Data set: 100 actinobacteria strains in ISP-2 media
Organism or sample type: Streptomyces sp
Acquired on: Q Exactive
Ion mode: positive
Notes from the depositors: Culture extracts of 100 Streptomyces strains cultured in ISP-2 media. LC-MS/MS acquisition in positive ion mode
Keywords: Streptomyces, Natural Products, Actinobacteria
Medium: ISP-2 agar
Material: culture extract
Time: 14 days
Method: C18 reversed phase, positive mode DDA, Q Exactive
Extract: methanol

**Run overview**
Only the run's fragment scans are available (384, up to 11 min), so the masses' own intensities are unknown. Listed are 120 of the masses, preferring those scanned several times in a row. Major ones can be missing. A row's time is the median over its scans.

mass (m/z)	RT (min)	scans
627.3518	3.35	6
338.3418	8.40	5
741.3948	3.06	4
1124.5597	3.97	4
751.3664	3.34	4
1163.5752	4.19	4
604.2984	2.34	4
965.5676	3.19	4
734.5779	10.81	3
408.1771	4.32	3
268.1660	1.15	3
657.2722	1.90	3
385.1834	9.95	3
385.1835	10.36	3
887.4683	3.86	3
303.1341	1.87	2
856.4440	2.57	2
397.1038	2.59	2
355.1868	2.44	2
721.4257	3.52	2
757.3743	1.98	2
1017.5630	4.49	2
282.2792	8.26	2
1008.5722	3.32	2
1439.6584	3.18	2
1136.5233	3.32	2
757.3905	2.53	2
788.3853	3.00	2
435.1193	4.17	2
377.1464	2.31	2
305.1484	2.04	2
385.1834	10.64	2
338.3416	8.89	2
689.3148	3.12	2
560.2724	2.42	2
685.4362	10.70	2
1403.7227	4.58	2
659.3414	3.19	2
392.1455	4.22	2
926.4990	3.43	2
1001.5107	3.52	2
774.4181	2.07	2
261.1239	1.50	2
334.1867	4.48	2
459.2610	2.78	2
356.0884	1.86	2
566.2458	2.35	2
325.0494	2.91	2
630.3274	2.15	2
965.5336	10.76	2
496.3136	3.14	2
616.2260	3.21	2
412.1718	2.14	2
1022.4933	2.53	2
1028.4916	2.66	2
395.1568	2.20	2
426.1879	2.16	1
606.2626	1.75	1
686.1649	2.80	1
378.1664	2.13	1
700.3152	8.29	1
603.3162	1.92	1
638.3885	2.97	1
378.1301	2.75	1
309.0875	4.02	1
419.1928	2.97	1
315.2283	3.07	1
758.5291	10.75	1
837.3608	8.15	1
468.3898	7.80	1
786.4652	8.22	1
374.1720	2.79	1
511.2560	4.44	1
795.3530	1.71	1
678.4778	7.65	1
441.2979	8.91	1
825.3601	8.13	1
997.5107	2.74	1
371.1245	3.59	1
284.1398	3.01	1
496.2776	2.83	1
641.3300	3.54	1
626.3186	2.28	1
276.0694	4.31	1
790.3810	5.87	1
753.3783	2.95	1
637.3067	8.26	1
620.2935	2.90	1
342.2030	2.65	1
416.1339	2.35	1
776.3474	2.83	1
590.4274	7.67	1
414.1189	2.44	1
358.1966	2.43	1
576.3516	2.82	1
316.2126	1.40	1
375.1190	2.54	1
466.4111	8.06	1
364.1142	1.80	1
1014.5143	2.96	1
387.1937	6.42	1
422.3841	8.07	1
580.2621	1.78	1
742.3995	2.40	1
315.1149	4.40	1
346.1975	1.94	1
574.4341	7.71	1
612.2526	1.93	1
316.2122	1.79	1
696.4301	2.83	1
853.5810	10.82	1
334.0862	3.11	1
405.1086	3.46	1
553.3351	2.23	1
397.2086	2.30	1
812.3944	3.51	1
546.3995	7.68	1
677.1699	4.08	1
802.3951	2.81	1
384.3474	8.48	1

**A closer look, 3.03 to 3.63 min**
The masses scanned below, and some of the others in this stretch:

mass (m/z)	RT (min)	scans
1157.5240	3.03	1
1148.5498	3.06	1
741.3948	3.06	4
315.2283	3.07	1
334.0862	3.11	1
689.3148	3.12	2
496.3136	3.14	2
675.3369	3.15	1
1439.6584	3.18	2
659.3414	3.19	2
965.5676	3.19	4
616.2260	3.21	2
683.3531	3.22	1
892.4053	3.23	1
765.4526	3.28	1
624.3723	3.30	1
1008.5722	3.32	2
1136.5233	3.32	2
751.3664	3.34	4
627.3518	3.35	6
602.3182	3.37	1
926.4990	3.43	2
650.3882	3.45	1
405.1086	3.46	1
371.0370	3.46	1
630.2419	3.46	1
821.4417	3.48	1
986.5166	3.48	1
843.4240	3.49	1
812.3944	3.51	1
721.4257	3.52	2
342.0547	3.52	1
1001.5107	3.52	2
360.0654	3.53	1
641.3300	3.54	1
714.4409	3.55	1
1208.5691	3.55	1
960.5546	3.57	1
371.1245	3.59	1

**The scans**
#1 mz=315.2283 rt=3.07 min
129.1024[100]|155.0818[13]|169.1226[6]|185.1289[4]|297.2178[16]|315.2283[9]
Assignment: C16H31N2O4+; most likely C16H30N2O4 as [M+H]+. No structure assigned. Class: Carboxylic acids and derivatives.
Assigned peaks: 315.2283: precursor | 297.2178: C16H29N2O3+ | 185.1289: C9H17N2O2+ | 169.1226: C10H17O2+ | 155.0818: C7H11N2O2+ | 129.1024: C6H13N2O+

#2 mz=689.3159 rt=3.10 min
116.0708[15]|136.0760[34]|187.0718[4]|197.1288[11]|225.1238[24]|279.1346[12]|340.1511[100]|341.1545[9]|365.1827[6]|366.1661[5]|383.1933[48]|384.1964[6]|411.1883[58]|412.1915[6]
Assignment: C32H45N6O11+; most likely C32H44N6O11 as [M+H]+. No structure assigned. Class: Polypeptides.
Assigned peaks: 366.1661: C17H24N3O6+ | 340.1511: C15H22N3O6+ | 225.1238: C11H17N2O3+ | 197.1288: C10H17N2O2+ | 136.0760: C8H10NO+ | 116.0708: C5H10NO2+

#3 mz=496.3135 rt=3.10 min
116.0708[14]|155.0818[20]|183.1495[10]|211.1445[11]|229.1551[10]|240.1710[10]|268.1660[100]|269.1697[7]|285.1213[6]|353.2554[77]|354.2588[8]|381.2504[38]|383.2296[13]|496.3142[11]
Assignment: C24H42N5O6+; most likely C24H41N5O6 as [M+H]+. No structure assigned. Class: Polypeptides.
Assigned peaks: 496.3142: precursor | 383.2296: C18H31N4O5+ | 381.2504: C19H33N4O4+ | 353.2554: C18H33N4O3+ | 268.1660: C13H22N3O3+ | 240.1710: C12H22N3O2+ | 229.1551: C11H21N2O3+ | 211.1445: C11H19N2O2+ | 183.1495: C10H19N2O+ | 155.0818: C7H11N2O2+ | 116.0708: C5H10NO2+

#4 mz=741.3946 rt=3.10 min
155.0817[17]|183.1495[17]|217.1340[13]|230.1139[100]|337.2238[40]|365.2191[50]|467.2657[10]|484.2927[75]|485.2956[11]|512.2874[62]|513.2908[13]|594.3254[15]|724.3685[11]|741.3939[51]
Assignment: Tentatively CCC(C)C(NC(=O)C1CCCN1C(=O)CNC(=O)C1CCCN1C(=O)C(N)Cc1ccccc1)C(=O)N1CCCC1C(=O)NC(CC(N)=O)C(=O)O or a related isomer (C36H52N8O9, [M+H]+).
Assigned peaks: 741.3939: precursor | 724.3685: C36H50N7O9+ | 217.1340: C13H17N2O+ | 183.1495: C10H19N2O+ | 155.0817: C7H11N2O2+

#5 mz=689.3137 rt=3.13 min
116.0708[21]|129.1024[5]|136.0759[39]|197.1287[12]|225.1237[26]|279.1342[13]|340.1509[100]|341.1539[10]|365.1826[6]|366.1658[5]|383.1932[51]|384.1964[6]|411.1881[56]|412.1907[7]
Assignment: C32H45N6O11+; most likely C32H44N6O11 as [M+H]+. No structure assigned. Class: Polypeptides.
Assigned peaks: 366.1658: C17H24N3O6+ | 340.1509: C15H22N3O6+ | 225.1237: C11H17N2O3+ | 197.1287: C10H17N2O2+ | 136.0759: C8H10NO+ | 129.1024: C6H13N2O+ | 116.0708: C5H10NO2+

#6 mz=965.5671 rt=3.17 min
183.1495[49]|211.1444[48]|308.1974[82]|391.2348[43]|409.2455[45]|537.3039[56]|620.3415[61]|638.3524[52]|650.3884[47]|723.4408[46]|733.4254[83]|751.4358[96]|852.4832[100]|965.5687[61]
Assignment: C45H77N10O13+; most likely C45H76N10O13 as [M+H]+. No structure assigned. Class: Polypeptides.
Assigned peaks: 965.5687: precursor | 308.1974: C16H26N3O3+ | 211.1444: C11H19N2O2+ | 183.1495: C10H19N2O+
Possible structures for C45H76N10O13 [M+H]+ (probability): CCC(C)C(N)C(=O)N1CCCC1C(=O)N1CCCC1C(=O)NC(CC(C)C)C(=O)NC(C(=O)NC(CCC(N)=O)C(=O)NC(C(=O)N1CCCC1C(=O)NC(C(=O)O)C(C)C)C(C)O)C(C)O: 0.51 | something else: 0.49

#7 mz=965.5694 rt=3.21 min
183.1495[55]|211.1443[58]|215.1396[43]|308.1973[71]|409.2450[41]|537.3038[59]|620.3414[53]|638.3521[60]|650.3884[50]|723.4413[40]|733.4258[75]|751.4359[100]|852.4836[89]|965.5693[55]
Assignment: C45H77N10O13+; most likely C45H76N10O13 as [M+H]+. No structure assigned. Class: Polypeptides.
Assigned peaks: 965.5693: precursor | 308.1973: C16H26N3O3+ | 215.1396: C10H19N2O3+ | 211.1443: C11H19N2O2+ | 183.1495: C10H19N2O+
Possible structures for C45H76N10O13 [M+H]+ (probability): CCC(C)C(N)C(=O)N1CCCC1C(=O)N1CCCC1C(=O)NC(CC(C)C)C(=O)NC(C(=O)NC(CCC(N)=O)C(=O)NC(C(=O)N1CCCC1C(=O)NC(C(=O)O)C(C)C)C(C)O)C(C)O: 0.51 | something else: 0.49

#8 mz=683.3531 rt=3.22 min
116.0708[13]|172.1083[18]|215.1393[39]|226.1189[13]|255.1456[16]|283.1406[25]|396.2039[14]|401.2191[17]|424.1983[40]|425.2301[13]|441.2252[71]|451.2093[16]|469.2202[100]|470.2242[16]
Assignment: Fragments with one fitting formula: 116.0708 C5H10NO2+.

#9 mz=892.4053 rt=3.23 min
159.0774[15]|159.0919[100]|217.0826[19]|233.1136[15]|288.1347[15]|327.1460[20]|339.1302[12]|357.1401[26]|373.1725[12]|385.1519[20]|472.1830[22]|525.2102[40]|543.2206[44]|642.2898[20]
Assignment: Fragments with one fitting formula: 159.0919 C10H11N2+. Possible markers: 159.0919 (tryptophan immonium).

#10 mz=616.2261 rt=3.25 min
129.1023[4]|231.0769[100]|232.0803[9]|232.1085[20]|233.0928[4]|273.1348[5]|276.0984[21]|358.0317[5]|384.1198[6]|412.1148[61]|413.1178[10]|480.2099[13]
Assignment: Best ion formula, uncertain: C28H34N5O11+.
Assigned peaks: 480.2099: C21H30N5O8+ | 412.1148: C20H18N3O7+ | 384.1198: C19H18N3O6+ | 358.0317: C15H8N3O8+ | 276.0984: C13H14N3O4+ | 233.0928: C12H13N2O3+ | 232.1085: C12H14N3O2+ | 231.0769: C12H11N2O3+ | 129.1023: C6H13N2O+

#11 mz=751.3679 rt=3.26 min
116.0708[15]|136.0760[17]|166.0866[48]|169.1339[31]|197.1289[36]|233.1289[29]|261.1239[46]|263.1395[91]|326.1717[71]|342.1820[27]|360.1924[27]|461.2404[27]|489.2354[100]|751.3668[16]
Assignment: [M+H]+ of C38H50N6O10; probably CC(C)C(NC(=O)C1CCCN1C(=O)C(N)Cc1ccc(O)cc1)C(=O)NC(CCC(=O)O)C(=O)N1CCCC1C(=O)NC(Cc1ccccc1)C(=O)O or a near isomer. Class: Carboxylic acids and derivatives.
Assigned peaks: 751.3668: precursor | 489.2354: C24H33N4O7+ | 360.1924: C19H26N3O4+ | 342.1820: C19H24N3O3+ | 326.1717: C15H24N3O5+ | 263.1395: C14H19N2O3+ | 261.1239: C14H17N2O3+ | 233.1289: C13H17N2O2+ | 197.1289: C10H17N2O2+ | 169.1339: C9H17N2O+ | 166.0866: C9H12NO2+ | 136.0760: C8H10NO+ | 116.0708: C5H10NO2+

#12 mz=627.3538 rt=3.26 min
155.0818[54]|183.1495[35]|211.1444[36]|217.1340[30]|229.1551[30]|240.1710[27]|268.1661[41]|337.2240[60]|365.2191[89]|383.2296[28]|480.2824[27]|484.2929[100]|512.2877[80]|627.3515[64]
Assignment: C32H47N6O7+; most likely C32H46N6O7 as [M+H]+. No structure assigned. Class: Polypeptides.
Assigned peaks: 627.3515: precursor | 512.2877: C27H38N5O5+ | 484.2929: C26H38N5O4+ | 480.2824: C23H38N5O6+ | 383.2296: C18H31N4O5+ | 365.2191: C18H29N4O4+ | 268.1661: C13H22N3O3+ | 240.1710: C12H22N3O2+ | 229.1551: C11H21N2O3+ | 217.1340: C13H17N2O+ | 211.1444: C11H19N2O2+ | 183.1495: C10H19N2O+ | 155.0818: C7H11N2O2+
Possible structures for C32H46N6O7 [M+H]+ (probability): CCC(C)C(NC(=O)C1CCCN1C(=O)CNC(=O)C1CCCN1C(=O)C(N)Cc1ccccc1)C(=O)N1CCCC1C(=O)O (in silico): 0.07 | CC(C)CC(NC(=O)C1CCCN1C(=O)CNC(=O)C1CCCN1C(=O)C(N)Cc1ccccc1)C(=O)N1CCCC1C(=O)O (in silico): 0.05 | something else: 0.88

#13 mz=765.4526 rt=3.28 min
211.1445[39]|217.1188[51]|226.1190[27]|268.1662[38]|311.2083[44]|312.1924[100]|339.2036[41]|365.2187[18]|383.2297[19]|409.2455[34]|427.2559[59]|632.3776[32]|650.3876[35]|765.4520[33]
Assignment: Unknown.

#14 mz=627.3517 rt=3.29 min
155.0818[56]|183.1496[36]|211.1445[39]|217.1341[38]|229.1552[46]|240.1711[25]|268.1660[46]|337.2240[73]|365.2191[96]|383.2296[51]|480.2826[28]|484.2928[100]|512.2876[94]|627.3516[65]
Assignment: C32H47N6O7+; most likely C32H46N6O7 as [M+H]+. No structure assigned. Class: Polypeptides.
Assigned peaks: 627.3516: precursor | 512.2876: C27H38N5O5+ | 484.2928: C26H38N5O4+ | 480.2826: C23H38N5O6+ | 383.2296: C18H31N4O5+ | 365.2191: C18H29N4O4+ | 337.2240: C17H29N4O3+ | 268.1660: C13H22N3O3+ | 240.1711: C12H22N3O2+ | 229.1552: C11H21N2O3+ | 217.1341: C13H17N2O+ | 211.1445: C11H19N2O2+ | 183.1496: C10H19N2O+ | 155.0818: C7H11N2O2+
Possible structures for C32H46N6O7 [M+H]+ (probability): CCC(C)C(NC(=O)C1CCCN1C(=O)CNC(=O)C1CCCN1C(=O)C(N)Cc1ccccc1)C(=O)N1CCCC1C(=O)O (in silico): 0.07 | CC(C)CC(NC(=O)C1CCCN1C(=O)CNC(=O)C1CCCN1C(=O)C(N)Cc1ccccc1)C(=O)N1CCCC1C(=O)O (in silico): 0.05 | something else: 0.88

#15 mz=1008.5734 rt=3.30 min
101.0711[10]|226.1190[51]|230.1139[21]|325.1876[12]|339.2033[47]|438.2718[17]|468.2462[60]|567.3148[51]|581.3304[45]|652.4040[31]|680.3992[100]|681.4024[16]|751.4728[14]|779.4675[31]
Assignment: Tentatively CCC(C)C(NC(=O)C(CCC(=O)O)NC(=O)C(CC(C)C)NC(=O)C(CCC(N)=O)NC(=O)C1CCCN1C(=O)C(N)C(C)C)C(=O)NC(C(=O)N1CCCC1C(=O)NC(CC(N)=O)C(=O)O)C(C)C or a related isomer (C46H77N11O14, [M+H]+).
Assigned peaks: 226.1190: C10H16N3O3+ | 101.0711: C4H9N2O+
Possible structures for C46H77N11O14 [M+H]+ (probability): CCC(C)C(NC(=O)C(CCC(=O)O)NC(=O)C(CC(C)C)NC(=O)C(CCC(N)=O)NC(=O)C1CCCN1C(=O)C(N)C(C)C)C(=O)NC(C(=O)N1CCCC1C(=O)NC(CC(N)=O)C(=O)O)C(C)C: 0.26 | something else: 0.74

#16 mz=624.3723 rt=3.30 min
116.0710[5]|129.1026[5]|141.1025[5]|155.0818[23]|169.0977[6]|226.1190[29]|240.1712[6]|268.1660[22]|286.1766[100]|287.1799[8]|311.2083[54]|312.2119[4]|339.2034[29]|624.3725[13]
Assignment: Best ion formula, uncertain: C29H50N7O8+.
Assigned peaks: 624.3725: precursor | 339.2034: C16H27N4O4+ | 311.2083: C15H27N4O3+ | 268.1660: C13H22N3O3+ | 240.1712: C12H22N3O2+ | 226.1190: C10H16N3O3+ | 169.0977: C8H13N2O2+ | 155.0818: C7H11N2O2+ | 141.1025: C7H13N2O+ | 129.1026: C6H13N2O+ | 116.0710: C5H10NO2+
Possible structures for C29H49N7O8 [M+H]+ (probability): CCC(C)C(NC(=O)C1CCCN1C(=O)CNC(=O)C(CC(C)C)NC(=O)C(CCC(N)=O)NC(=O)C1CCCN1)C(=O)O (in silico): 0.08 | CCC(C)C1NC(=O)C(C)NC(=O)CNC(=O)C2CCCN2C(=O)C(C(C)O)NC(=O)CN(C)C(=O)C(C(C)CC)NC1=O (in silico): 0.05 | something else: 0.87

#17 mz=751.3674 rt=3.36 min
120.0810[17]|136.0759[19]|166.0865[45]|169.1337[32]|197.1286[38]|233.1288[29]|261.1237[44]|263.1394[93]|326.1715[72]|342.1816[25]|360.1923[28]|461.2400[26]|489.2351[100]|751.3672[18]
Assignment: [M+H]+ of C38H50N6O10; probably CC(C)C(NC(=O)C1CCCN1C(=O)C(N)Cc1ccc(O)cc1)C(=O)NC(CCC(=O)O)C(=O)N1CCCC1C(=O)NC(Cc1ccccc1)C(=O)O or a near isomer. Class: Carboxylic acids and derivatives.
Assigned peaks: 751.3672: precursor | 489.2351: C24H33N4O7+ | 360.1923: C19H26N3O4+ | 342.1816: C19H24N3O3+ | 326.1715: C15H24N3O5+ | 263.1394: C14H19N2O3+ | 261.1237: C14H17N2O3+ | 233.1288: C13H17N2O2+ | 197.1286: C10H17N2O2+ | 169.1337: C9H17N2O+ | 166.0865: C9H12NO2+ | 136.0759: C8H10NO+ | 120.0810: C8H10N+

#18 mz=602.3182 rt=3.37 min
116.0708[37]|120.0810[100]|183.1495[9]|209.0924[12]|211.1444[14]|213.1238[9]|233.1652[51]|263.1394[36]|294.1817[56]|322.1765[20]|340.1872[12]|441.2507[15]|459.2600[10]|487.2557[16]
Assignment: C30H44N5O8+; most likely C30H43N5O8 as [M+H]+. No structure assigned. Class: Polypeptides.
Assigned peaks: 487.2557: C25H35N4O6+ | 459.2600: C24H35N4O5+ | 340.1872: C16H26N3O5+ | 322.1765: C16H24N3O4+ | 294.1817: C15H24N3O3+ | 263.1394: C14H19N2O3+ | 233.1652: C14H21N2O+ | 213.1238: C10H17N2O3+ | 211.1444: C11H19N2O2+ | 209.0924: C10H13N2O3+ | 183.1495: C10H19N2O+ | 120.0810: C8H10N+ | 116.0708: C5H10NO2+

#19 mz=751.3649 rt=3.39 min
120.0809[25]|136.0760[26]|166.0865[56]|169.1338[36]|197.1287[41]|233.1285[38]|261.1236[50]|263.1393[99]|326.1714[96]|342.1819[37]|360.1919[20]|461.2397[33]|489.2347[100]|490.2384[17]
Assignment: [M+H]+ of C38H50N6O10; probably CC(C)C(NC(=O)C1CCCN1C(=O)C(N)Cc1ccc(O)cc1)C(=O)NC(CCC(=O)O)C(=O)N1CCCC1C(=O)NC(Cc1ccccc1)C(=O)O or a near isomer. Class: Carboxylic acids and derivatives.
Assigned peaks: 489.2347: C24H33N4O7+ | 360.1919: C19H26N3O4+ | 342.1819: C19H24N3O3+ | 326.1714: C15H24N3O5+ | 263.1393: C14H19N2O3+ | 261.1236: C14H17N2O3+ | 233.1285: C13H17N2O2+ | 197.1287: C10H17N2O2+ | 169.1338: C9H17N2O+ | 166.0865: C9H12NO2+ | 136.0760: C8H10NO+ | 120.0809: C8H10N+

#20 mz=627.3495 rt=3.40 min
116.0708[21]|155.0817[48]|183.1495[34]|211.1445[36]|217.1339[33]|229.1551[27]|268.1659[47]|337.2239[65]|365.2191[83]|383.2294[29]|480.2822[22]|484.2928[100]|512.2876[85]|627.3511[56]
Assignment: C32H47N6O7+; most likely C32H46N6O7 as [M+H]+. No structure assigned. Class: Polypeptides.
Assigned peaks: 627.3511: precursor | 512.2876: C27H38N5O5+ | 484.2928: C26H38N5O4+ | 480.2822: C23H38N5O6+ | 383.2294: C18H31N4O5+ | 365.2191: C18H29N4O4+ | 268.1659: C13H22N3O3+ | 229.1551: C11H21N2O3+ | 217.1339: C13H17N2O+ | 211.1445: C11H19N2O2+ | 183.1495: C10H19N2O+ | 155.0817: C7H11N2O2+ | 116.0708: C5H10NO2+
Possible structures for C32H46N6O7 [M+H]+ (probability): CCC(C)C(NC(=O)C1CCCN1C(=O)CNC(=O)C1CCCN1C(=O)C(N)Cc1ccccc1)C(=O)N1CCCC1C(=O)O (in silico): 0.07 | CC(C)CC(NC(=O)C1CCCN1C(=O)CNC(=O)C1CCCN1C(=O)C(N)Cc1ccccc1)C(=O)N1CCCC1C(=O)O (in silico): 0.05 | something else: 0.88

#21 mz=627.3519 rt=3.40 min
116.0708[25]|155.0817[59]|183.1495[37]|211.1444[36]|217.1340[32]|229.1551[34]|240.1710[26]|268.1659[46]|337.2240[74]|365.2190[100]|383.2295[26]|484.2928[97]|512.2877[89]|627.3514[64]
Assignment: C32H47N6O7+; most likely C32H46N6O7 as [M+H]+. No structure assigned. Class: Polypeptides.
Assigned peaks: 627.3514: precursor | 512.2877: C27H38N5O5+ | 484.2928: C26H38N5O4+ | 383.2295: C18H31N4O5+ | 365.2190: C18H29N4O4+ | 268.1659: C13H22N3O3+ | 240.1710: C12H22N3O2+ | 229.1551: C11H21N2O3+ | 217.1340: C13H17N2O+ | 211.1444: C11H19N2O2+ | 183.1495: C10H19N2O+ | 155.0817: C7H11N2O2+ | 116.0708: C5H10NO2+
Possible structures for C32H46N6O7 [M+H]+ (probability): CCC(C)C(NC(=O)C1CCCN1C(=O)CNC(=O)C1CCCN1C(=O)C(N)Cc1ccccc1)C(=O)N1CCCC1C(=O)O (in silico): 0.07 | CC(C)CC(NC(=O)C1CCCN1C(=O)CNC(=O)C1CCCN1C(=O)C(N)Cc1ccccc1)C(=O)N1CCCC1C(=O)O (in silico): 0.05 | something else: 0.88

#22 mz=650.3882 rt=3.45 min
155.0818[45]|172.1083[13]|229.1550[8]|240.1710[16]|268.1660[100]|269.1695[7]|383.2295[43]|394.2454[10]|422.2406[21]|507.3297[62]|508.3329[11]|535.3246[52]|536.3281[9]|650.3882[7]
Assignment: Best ion formula, uncertain: C31H52N7O8+.
Assigned peaks: 650.3882: precursor | 422.2406: C20H32N5O5+ | 383.2295: C18H31N4O5+ | 268.1660: C13H22N3O3+ | 240.1710: C12H22N3O2+ | 229.1550: C11H21N2O3+ | 172.1083: C7H14N3O2+ | 155.0818: C7H11N2O2+

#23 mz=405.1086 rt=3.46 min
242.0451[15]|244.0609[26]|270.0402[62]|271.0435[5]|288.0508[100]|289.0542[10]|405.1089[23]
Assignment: Level 4: C20H18F2N2O3S | [M+H]+.
Assigned peaks: 405.1089: precursor | 288.0508: C12H12F2NO3S+ | 270.0402: C12H10F2NO2S+ | 244.0609: C11H12F2NOS+ | 242.0451: C11H10F2NOS+

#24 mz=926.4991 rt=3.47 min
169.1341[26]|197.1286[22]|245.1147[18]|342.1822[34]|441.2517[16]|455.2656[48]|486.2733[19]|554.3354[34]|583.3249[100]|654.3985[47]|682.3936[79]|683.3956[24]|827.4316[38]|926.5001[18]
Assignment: Tentatively CCC(C)C(NC(=O)C(Cc1ccccc1)NC(=O)C1CCCN1C(=O)C1CCCN1C(=O)C(N)C(C)C)C(=O)NC(CCC(N)=O)C(=O)N1CCCC1C(=O)NC(CCC(=O)O)C(=O)O or a related isomer (C45H67N9O12, [M+H]+).
Assigned peaks: 926.5001: precursor | 827.4316: C40H59N8O11+ | 342.1822: C19H24N3O3+ | 245.1147: C11H13N6O+ | 197.1286: C10H17N2O2+ | 169.1341: C9H17N2O+

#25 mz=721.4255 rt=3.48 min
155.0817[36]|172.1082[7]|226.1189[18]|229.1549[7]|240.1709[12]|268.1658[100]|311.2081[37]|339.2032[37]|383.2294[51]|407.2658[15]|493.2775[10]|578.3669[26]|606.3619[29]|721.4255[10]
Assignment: C34H57N8O9+; most likely C34H56N8O9 as [M+H]+. No structure assigned. Class: Polypeptides.
Assigned peaks: 721.4255: precursor | 268.1658: C13H22N3O3+ | 240.1709: C12H22N3O2+ | 229.1549: C11H21N2O3+ | 226.1189: C10H16N3O3+ | 172.1082: C7H14N3O2+ | 155.0817: C7H11N2O2+

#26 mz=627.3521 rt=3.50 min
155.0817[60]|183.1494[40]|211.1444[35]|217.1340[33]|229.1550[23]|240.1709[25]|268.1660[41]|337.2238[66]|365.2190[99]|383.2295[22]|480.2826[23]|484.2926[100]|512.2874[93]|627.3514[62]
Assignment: C32H47N6O7+; most likely C32H46N6O7 as [M+H]+. No structure assigned. Class: Polypeptides.
Assigned peaks: 627.3514: precursor | 512.2874: C27H38N5O5+ | 484.2926: C26H38N5O4+ | 480.2826: C23H38N5O6+ | 383.2295: C18H31N4O5+ | 365.2190: C18H29N4O4+ | 268.1660: C13H22N3O3+ | 240.1709: C12H22N3O2+ | 229.1550: C11H21N2O3+ | 217.1340: C13H17N2O+ | 211.1444: C11H19N2O2+ | 183.1494: C10H19N2O+ | 155.0817: C7H11N2O2+
Possible structures for C32H46N6O7 [M+H]+ (probability): CCC(C)C(NC(=O)C1CCCN1C(=O)CNC(=O)C1CCCN1C(=O)C(N)Cc1ccccc1)C(=O)N1CCCC1C(=O)O (in silico): 0.07 | CC(C)CC(NC(=O)C1CCCN1C(=O)CNC(=O)C1CCCN1C(=O)C(N)Cc1ccccc1)C(=O)N1CCCC1C(=O)O (in silico): 0.05 | something else: 0.88

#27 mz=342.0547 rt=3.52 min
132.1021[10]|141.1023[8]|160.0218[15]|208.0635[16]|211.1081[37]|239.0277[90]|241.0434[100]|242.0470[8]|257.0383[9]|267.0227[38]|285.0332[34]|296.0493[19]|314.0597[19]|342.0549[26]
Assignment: Ion formula C16H12N3O4S+; adduct and structure open.
Assigned peaks: 342.0549: precursor | 314.0597: C15H12N3O3S+ | 296.0493: C15H10N3O2S+ | 285.0332: C14H9N2O3S+ | 257.0383: C13H9N2O2S+ | 241.0434: C13H9N2OS+ | 239.0277: C13H7N2OS+ | 208.0635: C13H8N2O+• | 160.0218: C9H6NS+

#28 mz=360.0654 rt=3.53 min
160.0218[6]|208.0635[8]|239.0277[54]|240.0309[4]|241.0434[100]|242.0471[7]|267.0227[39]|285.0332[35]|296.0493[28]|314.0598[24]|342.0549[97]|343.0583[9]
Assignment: [M+H]+ of C16H13N3O5S, probably Indolokine A8, O=C(O)CNC(=O)C1=NC(C(=O)O)=C(c2c[nH]c3ccccc23)SC1. Class: Carboxylic acids and derivatives.
Assigned peaks: 342.0549: C16H12N3O4S+ | 314.0598: C15H12N3O3S+ | 296.0493: C15H10N3O2S+ | 285.0332: C14H9N2O3S+ from *C(=O)C1=NC(C(=O)O)=C(c2c[nH]c3ccccc23)SC1 | 241.0434: C13H9N2OS+ | 239.0277: C13H7N2OS+ | 160.0218: C9H6NS+
Possible structures for C16H13N3O5S [M+H]+ (probability): Indolokine A8, O=C(O)CNC(=O)C1=NC(C(=O)O)=C(c2c[nH]c3ccccc23)SC1: 0.74 | something else: 0.26

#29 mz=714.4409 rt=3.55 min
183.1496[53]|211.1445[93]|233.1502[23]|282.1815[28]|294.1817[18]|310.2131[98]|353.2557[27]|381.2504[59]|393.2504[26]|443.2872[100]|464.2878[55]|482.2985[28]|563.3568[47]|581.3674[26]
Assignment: No confident match or formula.

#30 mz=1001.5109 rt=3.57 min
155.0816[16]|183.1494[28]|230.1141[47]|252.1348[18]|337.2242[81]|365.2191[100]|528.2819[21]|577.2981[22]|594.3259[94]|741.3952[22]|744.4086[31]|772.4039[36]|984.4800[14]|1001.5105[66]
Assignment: Tentatively CCC(C)C(NC(=O)C1CCCN1C(=O)CNC(=O)C1CCCN1C(=O)C(Cc1ccccc1)NC(=O)C1CCCN1C(=O)C(N)Cc1ccc(O)cc1)C(=O)N1CCCC1C(=O)NC(CC(N)=O)C(=O)O or a related isomer (C50H68N10O12, [M+H]+). Class: Carboxylic acids and derivatives.
Assigned peaks: 1001.5105: precursor | 984.4800: C50H66N9O12+ | 337.2242: C17H29N4O3+ | 252.1348: C12H18N3O3+ | 183.1494: C10H19N2O+ | 155.0816: C7H11N2O2+
Possible structures for C50H68N10O12 [M+H]+ (probability): CCC(C)C(NC(=O)C1CCCN1C(=O)CNC(=O)C1CCCN1C(=O)C(Cc1ccccc1)NC(=O)C1CCCN1C(=O)C(N)Cc1ccc(O)cc1)C(=O)N1CCCC1C(=O)NC(CC(N)=O)C(=O)O: 0.38 | something else: 0.62

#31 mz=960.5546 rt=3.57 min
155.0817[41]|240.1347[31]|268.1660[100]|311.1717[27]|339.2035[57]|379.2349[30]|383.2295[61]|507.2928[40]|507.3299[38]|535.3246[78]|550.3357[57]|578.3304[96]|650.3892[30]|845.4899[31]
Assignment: Fragments with one fitting formula: 155.0817 C7H11N2O2+.

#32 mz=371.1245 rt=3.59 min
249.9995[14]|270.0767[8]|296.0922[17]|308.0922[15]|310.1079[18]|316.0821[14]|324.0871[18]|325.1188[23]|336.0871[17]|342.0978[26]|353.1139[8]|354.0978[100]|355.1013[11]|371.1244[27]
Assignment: Ion formula C19H19N2O6+; adduct and structure open.
Assigned peaks: 371.1244: precursor | 354.0978: C19H16NO6+ | 353.1139: C19H17N2O5+ | 342.0978: C18H16NO6+ | 336.0871: C19H14NO5+ | 325.1188: C18H17N2O4+ | 324.0871: C18H14NO5+ | 316.0821: C16H14NO6+ | 310.1079: C18H16NO4+ | 308.0922: C18H14NO4+ | 296.0922: C17H14NO4+ | 270.0767: C15H12NO4+

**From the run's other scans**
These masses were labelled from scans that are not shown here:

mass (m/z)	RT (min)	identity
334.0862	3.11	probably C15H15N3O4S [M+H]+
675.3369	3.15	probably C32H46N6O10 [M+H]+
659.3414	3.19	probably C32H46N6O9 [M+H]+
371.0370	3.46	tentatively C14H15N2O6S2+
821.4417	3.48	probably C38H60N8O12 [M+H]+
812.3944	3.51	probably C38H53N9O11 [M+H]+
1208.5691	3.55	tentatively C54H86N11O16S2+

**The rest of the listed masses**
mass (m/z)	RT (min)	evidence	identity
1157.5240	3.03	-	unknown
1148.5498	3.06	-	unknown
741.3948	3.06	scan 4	tentatively CCC(C)C(NC(=O)C1CCCN1C(=O)CNC(=O)C1CCCN1C(=O)C(N)Cc1ccccc1)C(=O)N1CCCC1C(=O)NC(CC(N)=O)C(=O)O or an isomer, C36H52N8O9 [M+H]+
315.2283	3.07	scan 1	probably C16H30N2O4 [M+H]+
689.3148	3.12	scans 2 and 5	probably C32H44N6O11 [M+H]+
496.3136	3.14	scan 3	probably C24H41N5O6 [M+H]+
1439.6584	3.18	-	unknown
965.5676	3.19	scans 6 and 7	probably C45H76N10O13 [M+H]+
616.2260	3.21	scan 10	tentatively C28H34N5O11+
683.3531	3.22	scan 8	unknown
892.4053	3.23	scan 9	unknown
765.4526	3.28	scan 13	unknown
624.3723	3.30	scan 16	tentatively C29H50N7O8+
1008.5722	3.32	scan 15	tentatively CCC(C)C(NC(=O)C(CCC(=O)O)NC(=O)C(CC(C)C)NC(=O)C(CCC(N)=O)NC(=O)C1CCCN1C(=O)C(N)C(C)C)C(=O)NC(C(=O)N1CCCC1C(=O)NC(CC(N)=O)C(=O)O)C(C)C or an isomer, C46H77N11O14 [M+H]+
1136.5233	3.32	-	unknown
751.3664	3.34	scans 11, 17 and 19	likely CC(C)C(NC(=O)C1CCCN1C(=O)C(N)Cc1ccc(O)cc1)C(=O)NC(CCC(=O)O)C(=O)N1CCCC1C(=O)NC(Cc1ccccc1)C(=O)O or an isomer, C38H50N6O10 [M+H]+
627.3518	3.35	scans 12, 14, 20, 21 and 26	probably C32H46N6O7 [M+H]+
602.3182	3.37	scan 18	probably C30H43N5O8 [M+H]+
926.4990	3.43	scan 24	tentatively CCC(C)C(NC(=O)C(Cc1ccccc1)NC(=O)C1CCCN1C(=O)C1CCCN1C(=O)C(N)C(C)C)C(=O)NC(CCC(N)=O)C(=O)N1CCCC1C(=O)NC(CCC(=O)O)C(=O)O or an isomer, C45H67N9O12 [M+H]+
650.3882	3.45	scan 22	tentatively C31H52N7O8+
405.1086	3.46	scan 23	probably C20H18F2N2O3S [M+H]+
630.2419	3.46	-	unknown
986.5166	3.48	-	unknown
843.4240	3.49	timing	probably [M+Na]+ of the molecule that gives 821.4417 (C38H60N8O12)
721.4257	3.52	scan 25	probably C34H56N8O9 [M+H]+
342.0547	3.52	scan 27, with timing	probably [M+H-H2O]+ of the molecule that gives 360.0654 (likely Indolokine A8)
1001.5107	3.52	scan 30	tentatively CCC(C)C(NC(=O)C1CCCN1C(=O)CNC(=O)C1CCCN1C(=O)C(Cc1ccccc1)NC(=O)C1CCCN1C(=O)C(N)Cc1ccc(O)cc1)C(=O)N1CCCC1C(=O)NC(CC(N)=O)C(=O)O or an isomer, C50H68N10O12 [M+H]+
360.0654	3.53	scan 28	likely Indolokine A8, C16H13N3O5S [M+H]+
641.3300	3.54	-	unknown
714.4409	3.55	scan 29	unknown
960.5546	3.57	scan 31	unknown
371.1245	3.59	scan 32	C19H19N2O6+

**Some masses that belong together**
- At 3.48 min, 2 masses probably come from one molecule, C38H60N8O12: 821.4417 [M+H]+ and 843.4240 [M+Na]+.
- At 3.53 min, 2 masses probably come from one molecule, likely Indolokine A8 (C16H13N3O5S): 360.0654 [M+H]+ and 342.0547 [M+H-H2O]+.